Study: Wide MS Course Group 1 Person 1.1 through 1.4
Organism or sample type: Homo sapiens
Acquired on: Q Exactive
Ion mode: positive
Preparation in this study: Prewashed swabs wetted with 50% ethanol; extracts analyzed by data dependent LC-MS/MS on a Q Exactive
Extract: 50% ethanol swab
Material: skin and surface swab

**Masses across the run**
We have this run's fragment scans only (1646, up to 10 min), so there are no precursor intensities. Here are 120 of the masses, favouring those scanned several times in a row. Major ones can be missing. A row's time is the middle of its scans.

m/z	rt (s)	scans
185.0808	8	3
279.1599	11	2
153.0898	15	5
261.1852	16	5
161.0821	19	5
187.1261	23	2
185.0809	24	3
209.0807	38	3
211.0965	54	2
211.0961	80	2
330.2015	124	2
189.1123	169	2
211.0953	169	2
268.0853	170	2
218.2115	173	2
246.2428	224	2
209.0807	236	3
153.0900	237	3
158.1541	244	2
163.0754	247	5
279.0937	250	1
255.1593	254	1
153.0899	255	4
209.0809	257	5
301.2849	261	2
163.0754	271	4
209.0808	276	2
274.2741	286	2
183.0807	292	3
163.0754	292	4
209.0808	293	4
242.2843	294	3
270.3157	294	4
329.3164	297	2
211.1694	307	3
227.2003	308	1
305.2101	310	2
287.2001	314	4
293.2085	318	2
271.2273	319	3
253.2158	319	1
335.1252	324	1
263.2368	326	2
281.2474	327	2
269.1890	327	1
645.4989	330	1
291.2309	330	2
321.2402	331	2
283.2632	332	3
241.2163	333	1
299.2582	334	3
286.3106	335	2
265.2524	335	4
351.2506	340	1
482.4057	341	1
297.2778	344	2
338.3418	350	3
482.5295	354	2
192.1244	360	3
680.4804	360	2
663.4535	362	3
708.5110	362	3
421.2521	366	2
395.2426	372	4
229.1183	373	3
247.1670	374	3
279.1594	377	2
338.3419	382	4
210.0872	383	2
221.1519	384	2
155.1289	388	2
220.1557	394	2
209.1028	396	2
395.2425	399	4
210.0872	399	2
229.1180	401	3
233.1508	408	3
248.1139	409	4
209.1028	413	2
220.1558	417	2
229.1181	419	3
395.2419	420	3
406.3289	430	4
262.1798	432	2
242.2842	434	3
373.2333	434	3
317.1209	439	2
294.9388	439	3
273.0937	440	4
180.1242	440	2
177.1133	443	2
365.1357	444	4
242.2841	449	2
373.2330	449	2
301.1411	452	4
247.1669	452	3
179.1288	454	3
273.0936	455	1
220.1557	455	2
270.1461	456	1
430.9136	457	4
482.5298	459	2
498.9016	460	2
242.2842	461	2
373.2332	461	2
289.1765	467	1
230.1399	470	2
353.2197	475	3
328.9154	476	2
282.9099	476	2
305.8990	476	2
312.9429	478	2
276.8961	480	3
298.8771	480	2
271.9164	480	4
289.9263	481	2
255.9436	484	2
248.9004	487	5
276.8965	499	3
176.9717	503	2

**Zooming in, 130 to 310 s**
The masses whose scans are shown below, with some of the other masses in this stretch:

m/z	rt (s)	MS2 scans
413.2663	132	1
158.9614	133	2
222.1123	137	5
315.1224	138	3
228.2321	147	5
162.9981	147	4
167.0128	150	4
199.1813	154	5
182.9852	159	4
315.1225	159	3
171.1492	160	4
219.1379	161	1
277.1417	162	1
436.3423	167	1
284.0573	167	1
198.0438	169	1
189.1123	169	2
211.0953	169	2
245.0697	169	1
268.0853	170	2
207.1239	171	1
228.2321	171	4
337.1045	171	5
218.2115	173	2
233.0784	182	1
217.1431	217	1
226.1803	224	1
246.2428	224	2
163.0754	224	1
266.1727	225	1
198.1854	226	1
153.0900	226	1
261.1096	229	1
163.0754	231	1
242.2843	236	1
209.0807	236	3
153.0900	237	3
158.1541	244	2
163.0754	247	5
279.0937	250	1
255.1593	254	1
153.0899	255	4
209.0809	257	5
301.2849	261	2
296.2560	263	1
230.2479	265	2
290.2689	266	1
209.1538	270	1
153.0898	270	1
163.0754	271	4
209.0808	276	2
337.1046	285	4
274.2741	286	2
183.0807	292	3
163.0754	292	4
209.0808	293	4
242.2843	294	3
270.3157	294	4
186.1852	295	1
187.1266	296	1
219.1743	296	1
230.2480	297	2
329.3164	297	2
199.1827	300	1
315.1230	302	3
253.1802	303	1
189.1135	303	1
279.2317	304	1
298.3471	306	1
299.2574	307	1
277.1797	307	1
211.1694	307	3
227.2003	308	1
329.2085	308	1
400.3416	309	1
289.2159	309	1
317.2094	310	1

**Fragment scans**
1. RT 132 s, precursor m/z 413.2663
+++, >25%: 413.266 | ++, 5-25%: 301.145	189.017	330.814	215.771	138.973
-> Composition C24H38NaO4+; not identified further.

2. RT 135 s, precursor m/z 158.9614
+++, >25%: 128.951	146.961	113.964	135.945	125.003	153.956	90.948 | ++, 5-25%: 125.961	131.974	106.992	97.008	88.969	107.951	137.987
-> Likely salt cluster ion.

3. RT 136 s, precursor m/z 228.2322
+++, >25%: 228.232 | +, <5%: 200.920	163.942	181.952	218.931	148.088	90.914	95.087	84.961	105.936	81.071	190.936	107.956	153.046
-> Likely inorganic or metal-containing ion.

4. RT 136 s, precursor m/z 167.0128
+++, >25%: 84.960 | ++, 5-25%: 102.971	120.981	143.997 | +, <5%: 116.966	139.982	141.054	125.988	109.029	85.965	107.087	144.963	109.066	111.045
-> Likely inorganic or metal-containing ion.

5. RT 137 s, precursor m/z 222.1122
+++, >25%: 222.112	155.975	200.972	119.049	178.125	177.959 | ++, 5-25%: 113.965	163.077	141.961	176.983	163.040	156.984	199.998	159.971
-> Composition C12H16NO3+; not identified further. Some main peaks are unassigned, so the spectrum may be mixed.

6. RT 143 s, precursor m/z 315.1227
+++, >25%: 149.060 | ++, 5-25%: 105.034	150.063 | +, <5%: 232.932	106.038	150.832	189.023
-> [M+H]+ of C18H18O5; best candidate, uncertain: Diethylene glycol dibenzoate, O=C(OCCOCCOC(=O)c1ccccc1)c1ccccc1.
Fragment ions:
  105.034 C7H5O+
  149.060 C9H9O2+
Structure candidates for C18H18O5 [M+H]+, most likely first:
  Diethylene glycol dibenzoate, O=C(OCCOCCOC(=O)c1ccccc1)c1ccccc1 (52%)
  none of these (48%)

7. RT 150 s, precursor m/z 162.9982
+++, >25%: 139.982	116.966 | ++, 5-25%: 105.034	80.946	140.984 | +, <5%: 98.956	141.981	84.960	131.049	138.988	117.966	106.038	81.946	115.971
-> Likely inorganic or metal-containing ion.

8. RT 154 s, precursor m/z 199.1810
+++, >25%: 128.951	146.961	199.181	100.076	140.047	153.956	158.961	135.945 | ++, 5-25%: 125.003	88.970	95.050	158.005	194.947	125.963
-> Best ion formula, uncertain: C11H23N2O+. The call may need more than this one scan. Some main peaks are unassigned, so the spectrum may be mixed.

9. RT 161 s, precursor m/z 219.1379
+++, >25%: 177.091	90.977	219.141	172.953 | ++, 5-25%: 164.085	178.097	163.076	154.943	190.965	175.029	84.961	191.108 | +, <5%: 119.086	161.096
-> Mass differences fit C3H6 to 177.091, C4H8 to 163.076.

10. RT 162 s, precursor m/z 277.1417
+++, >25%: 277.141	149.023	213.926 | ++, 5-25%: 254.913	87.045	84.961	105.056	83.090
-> Fragments with one fitting formula: 105.056 C4H9O3+, 87.045 C4H7O2+.

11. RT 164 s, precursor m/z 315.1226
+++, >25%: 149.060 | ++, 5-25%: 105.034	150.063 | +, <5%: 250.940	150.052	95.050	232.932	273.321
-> [M+H]+ of C18H18O5; best candidate, uncertain: Diethylene glycol dibenzoate, O=C(OCCOCCOC(=O)c1ccccc1)c1ccccc1.
Fragment ions:
  105.034 C7H5O+
  149.060 C9H9O2+
Structure candidates for C18H18O5 [M+H]+, most likely first:
  Diethylene glycol dibenzoate, O=C(OCCOCCOC(=O)c1ccccc1)c1ccccc1 (52%)
  none of these (48%)

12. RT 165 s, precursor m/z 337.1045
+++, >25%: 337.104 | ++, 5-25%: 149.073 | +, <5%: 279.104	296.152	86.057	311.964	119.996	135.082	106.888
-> Composition C18H18NaO5+; not identified further. This ion alone may not settle the call.

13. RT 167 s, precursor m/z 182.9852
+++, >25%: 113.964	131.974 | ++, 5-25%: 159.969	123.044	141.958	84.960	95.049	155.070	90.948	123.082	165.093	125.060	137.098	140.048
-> Reads as iron adduct ion (FeC5H7N2O2+).

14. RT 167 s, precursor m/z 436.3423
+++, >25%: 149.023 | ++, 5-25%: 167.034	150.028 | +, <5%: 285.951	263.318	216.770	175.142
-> C26H46NO4+; most likely C26H42O4 as [M+NH4]+. No structure assigned.
Fragment ions:
  149.023 C8H5O3+
  167.034 C8H7O4+
Structure candidates for C26H42O4 [M+NH4]+, most likely first:
  Dinonyl phthalate, CCCCCCCCCOC(=O)c1ccccc1C(=O)OCCCCCCCCC (10%)
  dinonan-2-yl benzene-1,3-dicarboxylate, CCCCCCCC(C)OC(=O)c1cccc(C(=O)OC(C)CCCCCCC)c1 (3%)
  Di(2,6-dimethyl-4-heptyl) phthalate, CC(C)CC(CC(C)C)OC(=O)c1ccccc1C(=O)OC(CC(C)C)CC(C)C (3%)
  none of these (84%)

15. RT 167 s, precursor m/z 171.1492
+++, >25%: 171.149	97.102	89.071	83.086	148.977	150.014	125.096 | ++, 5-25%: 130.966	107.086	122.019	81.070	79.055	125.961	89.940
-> C9H19N2O+; most likely C9H18N2O as [M+H]+. No structure assigned.
Fragment ions:
  79.055 C6H7+
  81.070 C6H9+
  83.086 C6H11+
  89.071 C3H9N2O+
  97.102 C7H13+
  107.086 C8H11+
  125.096 C8H13O+
  171.149 C9H19N2O+ (precursor)
Structure candidates for C9H18N2O [M+H]+, most likely first:
  1-Cyclohexyl-3-ethylurea, CCNC(=O)NC1CCCCC1 (12%)
  none of these (88%)

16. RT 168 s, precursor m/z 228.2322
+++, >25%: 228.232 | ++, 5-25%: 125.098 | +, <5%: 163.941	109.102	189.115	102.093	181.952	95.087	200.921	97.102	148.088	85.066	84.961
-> Composition C14H30NO+; not identified further. This scan alone may not settle the call.

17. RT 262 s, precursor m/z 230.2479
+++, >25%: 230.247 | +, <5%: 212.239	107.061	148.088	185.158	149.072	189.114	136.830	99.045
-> Best ion formula, uncertain: C14H32NO+.

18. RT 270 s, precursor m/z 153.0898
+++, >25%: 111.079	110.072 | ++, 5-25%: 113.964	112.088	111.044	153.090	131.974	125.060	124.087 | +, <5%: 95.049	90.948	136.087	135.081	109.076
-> Best ion formula, uncertain: C9H13O2+. May be an in-source fragment.

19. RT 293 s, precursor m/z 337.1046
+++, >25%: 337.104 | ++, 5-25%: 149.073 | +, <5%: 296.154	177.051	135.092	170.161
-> Composition C18H18NaO5+; not identified further. This ion alone may not settle the call.

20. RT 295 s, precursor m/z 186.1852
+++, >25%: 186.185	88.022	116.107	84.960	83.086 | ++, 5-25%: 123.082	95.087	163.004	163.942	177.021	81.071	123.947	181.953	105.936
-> Best ion formula, uncertain: C11H24NO+.

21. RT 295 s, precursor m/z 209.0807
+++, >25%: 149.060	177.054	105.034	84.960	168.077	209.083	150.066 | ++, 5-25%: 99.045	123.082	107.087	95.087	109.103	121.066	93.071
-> C11H13O4+; most likely C11H12O4 as [M+H]+. No structure assigned.

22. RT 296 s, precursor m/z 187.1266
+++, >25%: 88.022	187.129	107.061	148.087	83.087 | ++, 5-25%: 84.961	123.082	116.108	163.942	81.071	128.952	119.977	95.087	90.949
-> Best ion formula, uncertain: C9H19N2S+.

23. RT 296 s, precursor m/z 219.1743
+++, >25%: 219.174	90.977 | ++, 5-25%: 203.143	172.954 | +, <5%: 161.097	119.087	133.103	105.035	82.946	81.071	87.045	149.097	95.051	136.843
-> Best ion formula, uncertain: C15H23O+.

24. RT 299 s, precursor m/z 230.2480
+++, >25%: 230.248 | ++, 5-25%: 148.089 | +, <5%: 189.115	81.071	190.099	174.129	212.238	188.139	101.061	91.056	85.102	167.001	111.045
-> Best ion formula, uncertain: C14H32NO+.

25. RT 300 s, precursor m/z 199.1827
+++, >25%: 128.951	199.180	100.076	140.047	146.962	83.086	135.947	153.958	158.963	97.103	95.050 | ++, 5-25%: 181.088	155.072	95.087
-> Fragments with one fitting formula: 95.087 C7H11+, 83.086 C6H11+.

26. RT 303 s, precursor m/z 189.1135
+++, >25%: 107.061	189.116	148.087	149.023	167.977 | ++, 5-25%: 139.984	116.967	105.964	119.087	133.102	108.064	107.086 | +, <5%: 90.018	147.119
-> Fragments with one fitting formula: 148.087 C8H10N3+, 107.061 C6H7N2+.

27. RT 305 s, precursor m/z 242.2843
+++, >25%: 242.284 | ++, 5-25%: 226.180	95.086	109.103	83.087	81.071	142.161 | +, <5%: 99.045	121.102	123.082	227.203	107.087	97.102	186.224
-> Best ion formula, uncertain: C16H36N+.

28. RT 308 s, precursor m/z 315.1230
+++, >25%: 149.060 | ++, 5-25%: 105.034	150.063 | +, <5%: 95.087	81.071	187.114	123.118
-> [M+H]+ of C18H18O5; best candidate, uncertain: Diethylene glycol dibenzoate, O=C(OCCOCCOC(=O)c1ccccc1)c1ccccc1.
Fragment ions:
  105.034 C7H5O+
  149.060 C9H9O2+
Structure candidates for C18H18O5 [M+H]+, most likely first:
  Diethylene glycol dibenzoate, O=C(OCCOCCOC(=O)c1ccccc1)c1ccccc1 (52%)
  none of these (48%)

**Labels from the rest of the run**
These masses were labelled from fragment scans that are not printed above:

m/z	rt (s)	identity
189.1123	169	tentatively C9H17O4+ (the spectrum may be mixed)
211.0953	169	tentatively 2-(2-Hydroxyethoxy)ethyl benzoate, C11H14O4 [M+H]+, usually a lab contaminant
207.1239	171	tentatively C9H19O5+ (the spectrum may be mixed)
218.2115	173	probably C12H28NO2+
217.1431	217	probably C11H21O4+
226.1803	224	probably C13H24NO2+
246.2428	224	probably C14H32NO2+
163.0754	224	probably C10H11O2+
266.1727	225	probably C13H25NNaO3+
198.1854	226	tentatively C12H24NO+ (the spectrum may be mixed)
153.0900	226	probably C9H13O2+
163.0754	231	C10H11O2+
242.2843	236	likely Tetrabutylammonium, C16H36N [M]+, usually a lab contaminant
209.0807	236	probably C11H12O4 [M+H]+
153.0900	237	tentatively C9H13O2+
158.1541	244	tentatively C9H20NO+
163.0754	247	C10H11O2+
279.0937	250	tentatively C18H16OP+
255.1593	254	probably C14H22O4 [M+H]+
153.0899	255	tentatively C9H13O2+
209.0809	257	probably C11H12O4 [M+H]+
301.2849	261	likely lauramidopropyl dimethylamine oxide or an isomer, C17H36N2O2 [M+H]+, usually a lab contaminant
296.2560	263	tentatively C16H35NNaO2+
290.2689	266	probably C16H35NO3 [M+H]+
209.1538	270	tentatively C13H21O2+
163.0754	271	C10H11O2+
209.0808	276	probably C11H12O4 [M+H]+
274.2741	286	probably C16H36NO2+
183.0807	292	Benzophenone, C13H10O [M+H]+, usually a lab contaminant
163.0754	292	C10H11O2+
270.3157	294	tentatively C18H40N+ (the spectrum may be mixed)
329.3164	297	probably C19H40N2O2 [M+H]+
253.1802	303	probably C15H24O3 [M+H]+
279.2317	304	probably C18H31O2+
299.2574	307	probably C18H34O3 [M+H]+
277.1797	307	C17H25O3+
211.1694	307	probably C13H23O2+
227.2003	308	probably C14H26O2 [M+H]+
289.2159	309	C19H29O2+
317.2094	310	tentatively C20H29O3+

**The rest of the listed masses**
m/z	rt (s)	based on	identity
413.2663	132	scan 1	probably C24H38NaO4+
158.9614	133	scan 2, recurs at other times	probably a salt cluster ion (perhaps background, or a peak's tail)
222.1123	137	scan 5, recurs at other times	probably C12H16NO3+ (the spectrum may be mixed) (perhaps background, or a peak's tail)
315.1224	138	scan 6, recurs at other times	tentatively Diethylene glycol dibenzoate, C18H18O5 [M+H]+, usually a lab contaminant (perhaps background, or a peak's tail)
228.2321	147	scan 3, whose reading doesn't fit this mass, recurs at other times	unlabelled (perhaps background, or a peak's tail)
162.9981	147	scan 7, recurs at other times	probably an inorganic or metal-containing ion (perhaps background, or a peak's tail)
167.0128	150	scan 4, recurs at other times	probably an inorganic or metal-containing ion (perhaps background, or a peak's tail)
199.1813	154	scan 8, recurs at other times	tentatively C11H23N2O+ (the spectrum may be mixed) (perhaps background, or a peak's tail)
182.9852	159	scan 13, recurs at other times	probably an iron adduct ion (perhaps background, or a peak's tail)
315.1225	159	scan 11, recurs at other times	tentatively Diethylene glycol dibenzoate, C18H18O5 [M+H]+, usually a lab contaminant (perhaps background, or a peak's tail)
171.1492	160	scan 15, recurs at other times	probably C9H18N2O [M+H]+ (perhaps background, or a peak's tail)
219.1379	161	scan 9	unlabelled
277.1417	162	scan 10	unlabelled
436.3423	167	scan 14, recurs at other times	probably C26H42O4 [M+NH4]+ (perhaps background, or a peak's tail)
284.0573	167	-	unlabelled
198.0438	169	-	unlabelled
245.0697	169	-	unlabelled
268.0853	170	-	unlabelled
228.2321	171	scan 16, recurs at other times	probably C14H30NO+ (perhaps background, or a peak's tail)
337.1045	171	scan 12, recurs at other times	probably C18H18NaO5+ (perhaps background, or a peak's tail)
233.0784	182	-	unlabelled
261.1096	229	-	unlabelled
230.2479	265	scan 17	tentatively C14H32NO+
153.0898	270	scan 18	tentatively C9H13O2+
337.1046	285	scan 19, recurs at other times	probably C18H18NaO5+ (perhaps background, or a peak's tail)
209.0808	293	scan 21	probably C11H12O4 [M+H]+
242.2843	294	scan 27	tentatively C16H36N+
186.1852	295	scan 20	tentatively C11H24NO+
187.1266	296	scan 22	tentatively C9H19N2S+
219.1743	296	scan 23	tentatively C15H23O+
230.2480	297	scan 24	tentatively C14H32NO+
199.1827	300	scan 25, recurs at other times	unlabelled (perhaps background, or a peak's tail)
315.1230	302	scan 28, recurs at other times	tentatively Diethylene glycol dibenzoate, C18H18O5 [M+H]+, usually a lab contaminant (perhaps background, or a peak's tail)
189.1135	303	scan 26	unlabelled
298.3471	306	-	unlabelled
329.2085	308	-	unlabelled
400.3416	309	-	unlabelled